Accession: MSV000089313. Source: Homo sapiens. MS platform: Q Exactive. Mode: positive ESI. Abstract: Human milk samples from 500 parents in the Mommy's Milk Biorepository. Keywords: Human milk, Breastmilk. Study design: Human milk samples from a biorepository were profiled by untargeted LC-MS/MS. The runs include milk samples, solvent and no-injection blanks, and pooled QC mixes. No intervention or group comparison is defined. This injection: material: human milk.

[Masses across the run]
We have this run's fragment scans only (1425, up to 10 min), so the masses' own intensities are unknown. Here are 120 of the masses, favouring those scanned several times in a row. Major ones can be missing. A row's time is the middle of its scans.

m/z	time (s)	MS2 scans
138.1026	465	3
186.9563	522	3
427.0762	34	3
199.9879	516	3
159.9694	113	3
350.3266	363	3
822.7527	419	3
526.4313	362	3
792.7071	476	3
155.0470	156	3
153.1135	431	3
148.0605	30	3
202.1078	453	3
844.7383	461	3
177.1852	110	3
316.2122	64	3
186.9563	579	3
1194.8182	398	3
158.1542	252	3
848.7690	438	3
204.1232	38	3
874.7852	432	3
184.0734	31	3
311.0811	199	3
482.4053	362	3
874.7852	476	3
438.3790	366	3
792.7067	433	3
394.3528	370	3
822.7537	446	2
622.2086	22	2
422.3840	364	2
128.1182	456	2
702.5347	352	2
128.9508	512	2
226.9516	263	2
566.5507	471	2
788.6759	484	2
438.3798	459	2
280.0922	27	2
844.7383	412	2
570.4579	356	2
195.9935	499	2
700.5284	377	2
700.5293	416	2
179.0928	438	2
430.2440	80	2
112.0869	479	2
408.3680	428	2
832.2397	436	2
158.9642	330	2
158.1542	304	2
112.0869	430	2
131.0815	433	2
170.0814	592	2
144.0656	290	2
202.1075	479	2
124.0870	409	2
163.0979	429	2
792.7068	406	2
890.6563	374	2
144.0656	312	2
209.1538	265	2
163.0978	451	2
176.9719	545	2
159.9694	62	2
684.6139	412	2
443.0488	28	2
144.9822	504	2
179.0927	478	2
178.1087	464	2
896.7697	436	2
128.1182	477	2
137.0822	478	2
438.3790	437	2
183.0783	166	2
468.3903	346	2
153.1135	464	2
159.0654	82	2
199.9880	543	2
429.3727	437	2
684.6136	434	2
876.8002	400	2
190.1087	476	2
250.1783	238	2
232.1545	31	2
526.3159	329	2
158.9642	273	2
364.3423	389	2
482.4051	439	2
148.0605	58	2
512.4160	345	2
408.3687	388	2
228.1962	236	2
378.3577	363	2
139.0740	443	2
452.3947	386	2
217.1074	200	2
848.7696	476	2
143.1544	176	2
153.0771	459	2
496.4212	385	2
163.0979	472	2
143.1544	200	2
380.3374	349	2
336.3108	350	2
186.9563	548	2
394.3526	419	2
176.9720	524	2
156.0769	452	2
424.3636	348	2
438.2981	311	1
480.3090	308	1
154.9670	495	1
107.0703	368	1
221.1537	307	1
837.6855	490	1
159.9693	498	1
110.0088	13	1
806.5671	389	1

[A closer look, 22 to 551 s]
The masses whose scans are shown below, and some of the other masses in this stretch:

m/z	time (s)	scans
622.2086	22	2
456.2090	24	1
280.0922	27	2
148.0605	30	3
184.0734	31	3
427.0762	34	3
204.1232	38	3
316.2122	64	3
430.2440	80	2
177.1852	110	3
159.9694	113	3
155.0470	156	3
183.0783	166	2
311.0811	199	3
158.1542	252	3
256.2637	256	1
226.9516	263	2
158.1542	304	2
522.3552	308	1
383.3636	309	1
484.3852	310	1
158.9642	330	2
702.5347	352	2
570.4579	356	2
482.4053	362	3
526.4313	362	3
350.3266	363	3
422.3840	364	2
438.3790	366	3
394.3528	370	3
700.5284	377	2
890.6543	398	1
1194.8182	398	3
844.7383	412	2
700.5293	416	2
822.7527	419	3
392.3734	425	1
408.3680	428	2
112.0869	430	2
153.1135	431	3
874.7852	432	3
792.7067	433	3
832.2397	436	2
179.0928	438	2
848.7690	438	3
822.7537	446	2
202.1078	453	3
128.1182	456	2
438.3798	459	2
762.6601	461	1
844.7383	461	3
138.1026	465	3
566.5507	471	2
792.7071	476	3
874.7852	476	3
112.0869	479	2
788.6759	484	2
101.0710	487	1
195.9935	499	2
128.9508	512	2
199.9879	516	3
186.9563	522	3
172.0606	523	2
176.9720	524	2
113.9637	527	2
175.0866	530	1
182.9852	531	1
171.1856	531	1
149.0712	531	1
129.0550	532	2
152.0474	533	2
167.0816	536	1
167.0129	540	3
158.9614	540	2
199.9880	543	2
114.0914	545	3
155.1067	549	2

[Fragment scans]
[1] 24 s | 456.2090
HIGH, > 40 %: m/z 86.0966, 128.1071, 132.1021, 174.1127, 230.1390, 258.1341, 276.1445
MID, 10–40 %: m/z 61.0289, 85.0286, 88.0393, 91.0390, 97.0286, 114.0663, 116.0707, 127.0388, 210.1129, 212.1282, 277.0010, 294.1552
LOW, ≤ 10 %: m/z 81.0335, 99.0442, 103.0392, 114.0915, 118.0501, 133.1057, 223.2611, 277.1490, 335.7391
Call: Likely formula C18H33NO12 ([M+H]+, ion C18H34NO12+). Estimated probability 0.95.
Possible structures for C18H33NO12 [M+H]+ (probability): CC(C)CC(NC1OC(CO)C(OC2OC(CO)C(O)C(O)C2O)C(O)C1O)C(=O)O 16%; something else 84%
Peak assignments: 294.1552: C12H24NO7+; 276.1445: C12H22NO6+; 258.1341: C12H20NO5+; 230.1390: C11H20NO4+; 212.1282: C11H18NO3+; 210.1129: C11H16NO3+; 174.1127: C8H16NO3+; 132.1021: C6H14NO2+; 128.1071: C7H14NO+; 127.0388: C6H7O3+; 118.0501: C4H8NO3+; 116.0707: C5H10NO2+; 114.0915: C6H12NO+; 103.0392: C4H7O3+; 99.0442: C5H7O2+; 97.0286: C5H5O2+; 91.0390: C3H7O3+; 88.0393: C3H6NO2+; 86.0966: C5H12N+; 85.0286: C4H5O2+; 81.0335: C5H5O+; 61.0289: C2H5O2+

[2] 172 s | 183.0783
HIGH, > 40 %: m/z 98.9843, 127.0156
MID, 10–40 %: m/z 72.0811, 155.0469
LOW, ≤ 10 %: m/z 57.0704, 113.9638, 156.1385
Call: [M+H]+ of C6H15O4P: Triethyl phosphate, CCOP(=O)(OCC)OCC. Estimated probability 0.95. Likely class: Organic phosphoric acids and derivatives.
Possible structures for C6H15O4P [M+H]+ (probability): Triethyl phosphate, CCOP(=O)(OCC)OCC 95%; something else 5%
Peak assignments: 155.0469: C4H12O4P+ loss of C2H4; 127.0156: C2H8O4P+ loss of C4H8; 98.9843: H4O4P+ loss of C6H12

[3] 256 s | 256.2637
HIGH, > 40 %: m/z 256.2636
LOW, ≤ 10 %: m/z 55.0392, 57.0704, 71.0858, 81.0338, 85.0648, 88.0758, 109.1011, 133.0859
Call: Likely formula C16H33NO ([M+H]+, ion C16H34NO+). Estimated probability 1.00.
Peak assignments: 256.2636: C16H34NO+ precursor; 109.1011: C8H13+; 88.0758: C4H10NO+; 85.0648: C5H9O+; 71.0858: C5H11+; 57.0704: C4H9+

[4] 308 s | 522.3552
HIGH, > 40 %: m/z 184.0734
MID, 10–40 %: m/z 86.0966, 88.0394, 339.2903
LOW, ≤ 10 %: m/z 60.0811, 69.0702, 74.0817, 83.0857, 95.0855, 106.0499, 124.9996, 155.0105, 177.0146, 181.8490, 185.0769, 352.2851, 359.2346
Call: Composition C26H53NO7P+; not identified further. Estimated probability 1.00. Likely class: Glycerophospholipids.
Peak assignments: 339.2903: C21H39O3+; 184.0734: C5H15NO4P+; 155.0105: C3H8O5P+; 124.9996: C2H6O4P+; 88.0394: C3H6NO2+; 86.0966: C5H12N+; 60.0811: C3H10N+

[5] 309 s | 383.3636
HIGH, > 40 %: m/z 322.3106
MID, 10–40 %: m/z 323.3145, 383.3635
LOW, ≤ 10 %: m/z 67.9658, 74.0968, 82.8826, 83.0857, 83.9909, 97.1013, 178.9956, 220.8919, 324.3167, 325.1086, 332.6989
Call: Likely formula C23H46N2O2 ([M+H]+, ion C23H47N2O2+). Estimated probability 0.96.
Possible structures for C23H46N2O2 [M+H]+ (probability): CCCCCCCCC=CCCCCCCCC(=O)NCCC[N+](C)(C)[O-] 34%; something else 66%
Peak assignments: 383.3635: C23H47N2O2+ precursor; 322.3106: C21H40NO+ loss of C2H7NO; 97.1013: C7H13+; 74.0968: C4H12N+

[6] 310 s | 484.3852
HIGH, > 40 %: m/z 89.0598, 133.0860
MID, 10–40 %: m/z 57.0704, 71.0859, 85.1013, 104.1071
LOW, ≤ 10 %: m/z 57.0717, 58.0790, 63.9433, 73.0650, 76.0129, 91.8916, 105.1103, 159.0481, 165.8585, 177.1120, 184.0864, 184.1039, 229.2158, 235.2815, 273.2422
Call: Composition C24H54NO8+; not identified further. Estimated probability 0.99. Likely class: Organooxygen compounds.
Peak assignments: 229.2158: C14H29O2+; 177.1120: C8H17O4+; 133.0860: C6H13O3+; 89.0598: C4H9O2+; 85.1013: C6H13+; 73.0650: C4H9O+; 71.0859: C5H11+; 57.0704: C4H9+

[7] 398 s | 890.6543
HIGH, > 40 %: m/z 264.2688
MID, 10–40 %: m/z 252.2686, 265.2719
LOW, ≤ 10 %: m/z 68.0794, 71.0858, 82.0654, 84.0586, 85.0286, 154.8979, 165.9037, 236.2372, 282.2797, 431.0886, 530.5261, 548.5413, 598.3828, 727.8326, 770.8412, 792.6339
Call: Likely formula C48H91NO13 ([M+H]+, ion C48H92NO13+). Estimated probability 0.96. Likely class: Sphingolipids.
Peak assignments: 792.6339: C47H86NO8+; 548.5413: C36H70NO2+; 282.2797: C18H36NO+; 264.2688: C18H34N+; 252.2686: C17H34N+; 236.2372: C16H30N+; 82.0654: C5H8N+

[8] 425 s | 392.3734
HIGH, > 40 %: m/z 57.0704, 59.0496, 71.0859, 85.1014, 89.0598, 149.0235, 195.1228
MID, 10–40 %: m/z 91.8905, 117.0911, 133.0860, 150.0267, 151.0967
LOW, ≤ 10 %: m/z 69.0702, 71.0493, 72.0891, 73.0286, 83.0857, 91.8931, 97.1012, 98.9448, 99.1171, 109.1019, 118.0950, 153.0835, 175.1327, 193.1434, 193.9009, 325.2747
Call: Likely formula C22H46O4 ([M+NH4]+, ion C22H50NO4+). Estimated probability 0.90. Likely class: Organooxygen compounds.
Possible structures for C22H46O4 [M+NH4]+ (probability): CCCCCCCCCCCCCOCC(C)OCC(C)OCC(C)O (in silico) 10%; something else 90%
Peak assignments: 193.1434: C9H21O4+; 175.1327: C9H19O3+; 151.0967: C6H15O4+; 117.0911: C6H13O2+; 109.1019: C8H13+; 99.1171: C7H15+; 97.1012: C7H13+; 85.1014: C6H13+; 83.0857: C6H11+; 73.0286: C3H5O2+; 71.0859: C5H11+; 71.0493: C4H7O+; 69.0702: C5H9+; 59.0496: C3H7O+; 57.0704: C4H9+

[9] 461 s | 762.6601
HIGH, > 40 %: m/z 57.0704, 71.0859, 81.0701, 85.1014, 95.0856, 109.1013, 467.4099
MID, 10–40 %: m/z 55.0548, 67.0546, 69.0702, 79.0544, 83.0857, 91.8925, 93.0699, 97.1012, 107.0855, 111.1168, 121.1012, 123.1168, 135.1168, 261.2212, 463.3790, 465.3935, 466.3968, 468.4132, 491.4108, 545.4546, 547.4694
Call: Likely formula C47H84O6 ([M+NH4]+, ion C47H88NO6+). Estimated probability 0.96. Likely class: Glycerolipids.
Peak assignments: 491.4108: C31H55O4+; 467.4099: C29H55O4+; 465.3935: C29H53O4+; 463.3790: C29H51O4+; 261.2212: C18H29O+; 135.1168: C10H15+; 123.1168: C9H15+; 121.1012: C9H13+; 111.1168: C8H15+; 109.1013: C8H13+; 107.0855: C8H11+; 97.1012: C7H13+; 95.0856: C7H11+; 93.0699: C7H9+; 85.1014: C6H13+; 83.0857: C6H11+; 81.0701: C6H9+; 79.0544: C6H7+; 71.0859: C5H11+; 69.0702: C5H9+; 67.0546: C5H7+; 57.0704: C4H9+; 55.0548: C4H7+

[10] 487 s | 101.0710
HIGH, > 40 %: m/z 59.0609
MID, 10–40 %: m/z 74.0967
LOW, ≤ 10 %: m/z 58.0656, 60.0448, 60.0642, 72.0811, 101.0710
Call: Likely formula C4H8N2O ([M+H]+, ion C4H9N2O+). Estimated probability 0.91. Likely class: Carboxylic acids and derivatives.
Possible structures for C4H8N2O [M+H]+ (probability): CC(=O)N(C)C=N (in silico) 20%; something else 80%
Peak assignments: 101.0710: C4H9N2O+ precursor; 60.0448: C2H6NO+ loss of C2H3N; 59.0609: C2H7N2+ loss of C2H2O; 58.0656: C3H8N+ loss of HNCO

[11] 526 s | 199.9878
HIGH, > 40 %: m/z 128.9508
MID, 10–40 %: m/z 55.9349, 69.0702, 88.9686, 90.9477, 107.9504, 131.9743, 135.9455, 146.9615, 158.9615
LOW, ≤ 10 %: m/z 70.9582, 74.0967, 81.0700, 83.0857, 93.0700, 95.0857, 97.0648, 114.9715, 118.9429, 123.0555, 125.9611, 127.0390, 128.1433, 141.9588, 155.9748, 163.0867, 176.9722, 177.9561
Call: Reads as inorganic or metal-containing ion. Estimated probability 0.80.

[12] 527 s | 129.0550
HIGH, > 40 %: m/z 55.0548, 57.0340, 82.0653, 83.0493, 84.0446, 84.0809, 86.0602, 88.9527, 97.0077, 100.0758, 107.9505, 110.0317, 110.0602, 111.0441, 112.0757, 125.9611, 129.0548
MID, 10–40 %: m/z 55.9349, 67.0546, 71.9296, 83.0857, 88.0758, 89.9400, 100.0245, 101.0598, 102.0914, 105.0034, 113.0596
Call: Losses from the precursor: H2O to 111.0441, CO to 101.0598, CH2O2 to 83.0493, C2H2O3 to 55.0548. By mass alone: 113.0596 C6H9O2+, 111.0441 C6H7O2+, 101.0598 C5H9O2+, 84.0446 C4H6NO+, 83.0493 C5H7O+, 67.0546 C5H7+, 57.0340 C3H5O+, 55.0548 C4H7+. Possible markers: 84.0446 (glutamate or glutamine fragment).

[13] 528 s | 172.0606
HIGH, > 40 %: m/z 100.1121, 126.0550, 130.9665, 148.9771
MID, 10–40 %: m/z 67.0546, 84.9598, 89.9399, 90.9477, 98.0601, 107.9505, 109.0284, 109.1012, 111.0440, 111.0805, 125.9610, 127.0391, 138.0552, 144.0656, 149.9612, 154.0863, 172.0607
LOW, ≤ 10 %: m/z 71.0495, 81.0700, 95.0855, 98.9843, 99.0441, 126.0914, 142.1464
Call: Tentative composition C7H10NO4+. A better scan would help confirm this. Much of the strong signal is not assigned to this ion.

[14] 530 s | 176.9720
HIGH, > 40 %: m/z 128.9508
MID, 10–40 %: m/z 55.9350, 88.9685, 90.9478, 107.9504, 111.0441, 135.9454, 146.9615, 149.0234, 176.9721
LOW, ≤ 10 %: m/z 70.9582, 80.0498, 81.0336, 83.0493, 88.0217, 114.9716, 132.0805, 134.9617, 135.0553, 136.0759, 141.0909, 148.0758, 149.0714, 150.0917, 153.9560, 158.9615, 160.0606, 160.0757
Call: Reads as inorganic or metal-containing ion. Estimated probability 0.80.

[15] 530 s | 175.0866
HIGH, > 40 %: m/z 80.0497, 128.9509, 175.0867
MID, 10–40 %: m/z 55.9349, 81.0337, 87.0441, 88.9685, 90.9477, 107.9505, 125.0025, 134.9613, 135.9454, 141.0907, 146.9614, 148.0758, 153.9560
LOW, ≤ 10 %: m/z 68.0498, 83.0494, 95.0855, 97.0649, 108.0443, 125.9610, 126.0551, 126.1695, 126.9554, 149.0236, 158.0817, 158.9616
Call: Composition C10H11N2O+; not identified further. May be an in-source fragment. Much of the strong signal is not assigned to this ion.

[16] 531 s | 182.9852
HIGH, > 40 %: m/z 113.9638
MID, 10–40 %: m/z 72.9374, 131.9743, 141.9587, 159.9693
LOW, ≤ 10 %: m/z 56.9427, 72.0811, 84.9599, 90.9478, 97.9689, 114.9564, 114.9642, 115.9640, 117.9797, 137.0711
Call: Reads as inorganic or metal-containing ion. Estimated probability 0.80.

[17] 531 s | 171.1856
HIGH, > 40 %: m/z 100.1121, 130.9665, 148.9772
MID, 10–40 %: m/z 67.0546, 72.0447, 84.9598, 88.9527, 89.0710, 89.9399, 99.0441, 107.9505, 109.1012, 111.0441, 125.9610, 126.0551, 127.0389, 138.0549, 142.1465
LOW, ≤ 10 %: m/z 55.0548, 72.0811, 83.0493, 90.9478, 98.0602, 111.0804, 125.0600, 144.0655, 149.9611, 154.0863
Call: Likely formula C10H22N2 ([M+H]+, ion C10H23N2+). Much of the strong signal is not assigned to this ion.

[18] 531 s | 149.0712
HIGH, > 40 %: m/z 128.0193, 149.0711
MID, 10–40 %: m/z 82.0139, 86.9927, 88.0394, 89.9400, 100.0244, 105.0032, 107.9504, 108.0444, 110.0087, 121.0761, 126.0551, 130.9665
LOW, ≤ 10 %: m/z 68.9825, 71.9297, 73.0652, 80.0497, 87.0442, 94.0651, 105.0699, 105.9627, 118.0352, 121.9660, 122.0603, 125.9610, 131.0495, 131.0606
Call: Composition C8H9N2O+; not identified further. A better scan would help confirm this. Much of the strong signal is not assigned to this ion.

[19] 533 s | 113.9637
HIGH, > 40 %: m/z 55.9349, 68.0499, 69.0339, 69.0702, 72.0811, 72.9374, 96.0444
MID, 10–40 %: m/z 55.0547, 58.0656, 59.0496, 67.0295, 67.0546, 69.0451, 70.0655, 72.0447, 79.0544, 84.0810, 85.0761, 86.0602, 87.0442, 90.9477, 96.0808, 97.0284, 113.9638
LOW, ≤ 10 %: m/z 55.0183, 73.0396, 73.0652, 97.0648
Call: Likely iron adduct ion: FeC2H4NO+. A better scan would help confirm this. Estimated probability 0.95.

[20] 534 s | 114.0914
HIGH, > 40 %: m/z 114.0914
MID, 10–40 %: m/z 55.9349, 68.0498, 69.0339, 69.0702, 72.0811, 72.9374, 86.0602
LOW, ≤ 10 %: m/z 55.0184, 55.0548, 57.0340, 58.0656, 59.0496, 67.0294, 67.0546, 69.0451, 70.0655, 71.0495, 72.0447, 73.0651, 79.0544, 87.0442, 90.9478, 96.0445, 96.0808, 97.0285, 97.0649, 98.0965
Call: Likely formula C6H11NO ([M+H]+, ion C6H12NO+). Estimated probability 0.72.
Possible structures for C6H11NO [M+H]+ (probability): Caprolactam, OC1=NCCCCC1 7%; 2-methylcyclobutane-1-carboxamide, CC1CCC1C(N)=O 4%; 3-methyloxan-2-imine, CC1CCCOC1=N 3%; something else 86%
Peak assignments: 114.0914: C6H12NO+ precursor; 97.0649: C6H9O+ loss of NH3; 96.0808: C6H10N+ loss of H2O; 86.0602: C4H8NO+ loss of C2H4; 79.0544: C6H7+ loss of H2O + NH3; 73.0651: C4H9O+ loss of C2H3N; 72.0811: C4H10N+ loss of C2H2O; 72.0447: C3H6NO+ loss of C3H6; 71.0495: C4H7O+ loss of C2H5N; 70.0655: C4H8N+ loss of C2H4O; 69.0702: C5H9+ loss of CH3NO; 69.0339: C4H5O+ loss of C2H7N; 68.0498: C4H6N+ loss of C2H6O; 67.0546: C5H7+ loss of CH5NO; 59.0496: C3H7O+ loss of C3H5N; 58.0656: C3H8N+ loss of C3H4O; 57.0340: C3H5O+ loss of C3H7N; 55.0548: C4H7+ loss of C2H5NO; 55.0184: C3H3O+ loss of C3H9N

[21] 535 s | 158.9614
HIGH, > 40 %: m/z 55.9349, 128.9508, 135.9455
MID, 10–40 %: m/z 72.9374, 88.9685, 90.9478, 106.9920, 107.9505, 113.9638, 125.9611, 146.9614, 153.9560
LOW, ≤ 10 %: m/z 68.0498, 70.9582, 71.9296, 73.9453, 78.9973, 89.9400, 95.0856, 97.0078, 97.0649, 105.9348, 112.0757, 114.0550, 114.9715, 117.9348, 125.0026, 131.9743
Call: Reads as salt cluster ion. Estimated probability 0.80.

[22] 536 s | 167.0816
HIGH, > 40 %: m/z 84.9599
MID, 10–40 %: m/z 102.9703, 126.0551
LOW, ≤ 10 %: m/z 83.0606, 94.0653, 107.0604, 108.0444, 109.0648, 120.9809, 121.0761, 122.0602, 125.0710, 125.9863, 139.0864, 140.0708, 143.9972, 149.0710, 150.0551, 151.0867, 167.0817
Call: Likely formula C8H10N2O2 ([M+H]+, ion C8H11N2O2+). Much of the strong signal is not assigned to this ion.

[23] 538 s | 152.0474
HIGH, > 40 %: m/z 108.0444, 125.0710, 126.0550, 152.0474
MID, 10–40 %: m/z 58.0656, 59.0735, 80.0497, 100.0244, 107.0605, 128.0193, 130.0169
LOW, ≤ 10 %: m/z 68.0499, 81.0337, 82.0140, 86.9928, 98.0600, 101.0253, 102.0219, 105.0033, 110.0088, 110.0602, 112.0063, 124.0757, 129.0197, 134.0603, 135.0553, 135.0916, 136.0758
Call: Tentative composition C6H11KNO+. Another ion of the same compound would help confirm this. Much of the strong signal is not assigned to this ion.

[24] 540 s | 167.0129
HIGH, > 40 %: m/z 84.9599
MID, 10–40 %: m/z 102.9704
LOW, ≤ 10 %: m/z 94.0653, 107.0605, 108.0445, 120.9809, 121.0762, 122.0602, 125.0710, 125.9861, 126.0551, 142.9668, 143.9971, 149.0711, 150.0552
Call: Likely calcium adduct ion: CaC5H7N2O2+. Estimated probability 0.65.

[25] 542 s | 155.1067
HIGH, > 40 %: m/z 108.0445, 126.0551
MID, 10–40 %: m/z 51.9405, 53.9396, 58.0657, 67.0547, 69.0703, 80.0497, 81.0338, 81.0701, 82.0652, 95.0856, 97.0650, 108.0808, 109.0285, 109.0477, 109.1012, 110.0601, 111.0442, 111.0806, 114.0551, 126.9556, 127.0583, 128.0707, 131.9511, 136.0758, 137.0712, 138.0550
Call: Likely formula C9H14O2 ([M+H]+, ion C9H15O2+). Much of the strong signal is not assigned to this ion.

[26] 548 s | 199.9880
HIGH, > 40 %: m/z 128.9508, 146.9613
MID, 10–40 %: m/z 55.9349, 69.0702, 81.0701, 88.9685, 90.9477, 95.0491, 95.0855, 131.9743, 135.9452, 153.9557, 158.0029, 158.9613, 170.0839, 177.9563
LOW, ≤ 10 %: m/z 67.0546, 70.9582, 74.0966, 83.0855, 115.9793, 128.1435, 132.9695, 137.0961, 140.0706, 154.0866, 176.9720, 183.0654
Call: Reads as inorganic or metal-containing ion. Estimated probability 0.80.

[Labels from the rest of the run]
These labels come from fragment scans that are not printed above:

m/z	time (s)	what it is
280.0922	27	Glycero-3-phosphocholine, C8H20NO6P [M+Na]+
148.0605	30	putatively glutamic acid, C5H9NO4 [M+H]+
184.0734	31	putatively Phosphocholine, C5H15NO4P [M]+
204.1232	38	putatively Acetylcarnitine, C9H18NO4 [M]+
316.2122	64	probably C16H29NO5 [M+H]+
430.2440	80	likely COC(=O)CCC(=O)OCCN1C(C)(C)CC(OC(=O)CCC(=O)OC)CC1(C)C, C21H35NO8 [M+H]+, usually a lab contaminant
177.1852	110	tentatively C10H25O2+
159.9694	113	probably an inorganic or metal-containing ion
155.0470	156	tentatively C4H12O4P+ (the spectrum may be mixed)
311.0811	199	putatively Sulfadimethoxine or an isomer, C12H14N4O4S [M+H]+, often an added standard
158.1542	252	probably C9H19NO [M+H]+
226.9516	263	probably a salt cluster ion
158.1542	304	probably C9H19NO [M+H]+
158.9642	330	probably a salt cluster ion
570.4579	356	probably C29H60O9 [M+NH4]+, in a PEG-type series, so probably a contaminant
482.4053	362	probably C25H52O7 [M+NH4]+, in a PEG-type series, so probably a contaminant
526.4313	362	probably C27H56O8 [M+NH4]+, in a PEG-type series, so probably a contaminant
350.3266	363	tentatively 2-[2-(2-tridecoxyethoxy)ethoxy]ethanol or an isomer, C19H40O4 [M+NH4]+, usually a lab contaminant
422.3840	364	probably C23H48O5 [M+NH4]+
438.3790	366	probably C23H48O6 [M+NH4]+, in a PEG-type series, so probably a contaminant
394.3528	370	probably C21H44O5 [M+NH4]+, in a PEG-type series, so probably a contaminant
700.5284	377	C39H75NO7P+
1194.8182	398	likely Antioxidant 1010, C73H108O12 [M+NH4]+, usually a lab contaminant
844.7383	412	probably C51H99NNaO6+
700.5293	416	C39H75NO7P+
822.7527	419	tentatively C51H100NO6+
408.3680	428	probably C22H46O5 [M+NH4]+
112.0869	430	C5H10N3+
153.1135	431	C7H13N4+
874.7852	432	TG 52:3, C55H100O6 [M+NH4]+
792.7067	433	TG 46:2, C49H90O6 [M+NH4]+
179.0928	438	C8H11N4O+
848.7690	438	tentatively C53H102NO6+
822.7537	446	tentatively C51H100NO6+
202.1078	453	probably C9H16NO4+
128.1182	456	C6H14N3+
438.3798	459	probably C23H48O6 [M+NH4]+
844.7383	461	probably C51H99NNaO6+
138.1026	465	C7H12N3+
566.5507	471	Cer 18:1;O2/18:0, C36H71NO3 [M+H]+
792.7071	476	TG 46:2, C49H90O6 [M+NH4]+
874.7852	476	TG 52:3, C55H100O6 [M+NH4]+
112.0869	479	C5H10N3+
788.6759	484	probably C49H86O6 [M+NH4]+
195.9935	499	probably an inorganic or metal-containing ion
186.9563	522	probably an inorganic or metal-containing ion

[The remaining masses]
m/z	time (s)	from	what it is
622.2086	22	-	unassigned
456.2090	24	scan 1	probably C18H33NO12 [M+H]+
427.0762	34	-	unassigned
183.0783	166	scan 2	Triethyl phosphate, C6H15O4P [M+H]+, usually a lab contaminant
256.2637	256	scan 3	probably C16H33NO [M+H]+
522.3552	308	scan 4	C26H53NO7P+
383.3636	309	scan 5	probably C23H46N2O2 [M+H]+
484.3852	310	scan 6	C24H54NO8+
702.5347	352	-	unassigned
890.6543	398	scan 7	probably C48H91NO13 [M+H]+
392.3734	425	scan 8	probably C22H46O4 [M+NH4]+
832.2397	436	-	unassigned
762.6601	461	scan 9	probably C47H84O6 [M+NH4]+
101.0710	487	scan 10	probably C4H8N2O [M+H]+
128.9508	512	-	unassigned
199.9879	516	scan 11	probably an inorganic or metal-containing ion
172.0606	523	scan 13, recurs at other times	tentatively C7H10NO4+ (the spectrum may be mixed) (perhaps background, or a peak's tail)
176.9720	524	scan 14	probably an inorganic or metal-containing ion
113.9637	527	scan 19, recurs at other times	probably an iron adduct ion (perhaps background, or a peak's tail)
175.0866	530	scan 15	probably C10H11N2O+ (the spectrum may be mixed)
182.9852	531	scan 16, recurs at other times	probably an inorganic or metal-containing ion (perhaps background, or a peak's tail)
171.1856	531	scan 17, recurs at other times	probably C10H22N2 [M+H]+ (the spectrum may be mixed) (perhaps background, or a peak's tail)
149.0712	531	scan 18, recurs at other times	probably C8H9N2O+ (the spectrum may be mixed) (perhaps background, or a peak's tail)
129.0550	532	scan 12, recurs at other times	unassigned (perhaps background, or a peak's tail)
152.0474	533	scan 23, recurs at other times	tentatively C6H11KNO+ (the spectrum may be mixed) (perhaps background, or a peak's tail)
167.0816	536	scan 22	probably C8H10N2O2 [M+H]+ (the spectrum may be mixed)
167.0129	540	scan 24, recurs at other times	probably a calcium adduct ion (perhaps background, or a peak's tail)
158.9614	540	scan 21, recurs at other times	probably a salt cluster ion (perhaps background, or a peak's tail)
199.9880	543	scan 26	probably an inorganic or metal-containing ion
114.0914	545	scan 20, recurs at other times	probably C6H11NO [M+H]+ (perhaps background, or a peak's tail)
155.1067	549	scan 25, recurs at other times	probably C9H14O2 [M+H]+ (the spectrum may be mixed) (perhaps background, or a peak's tail)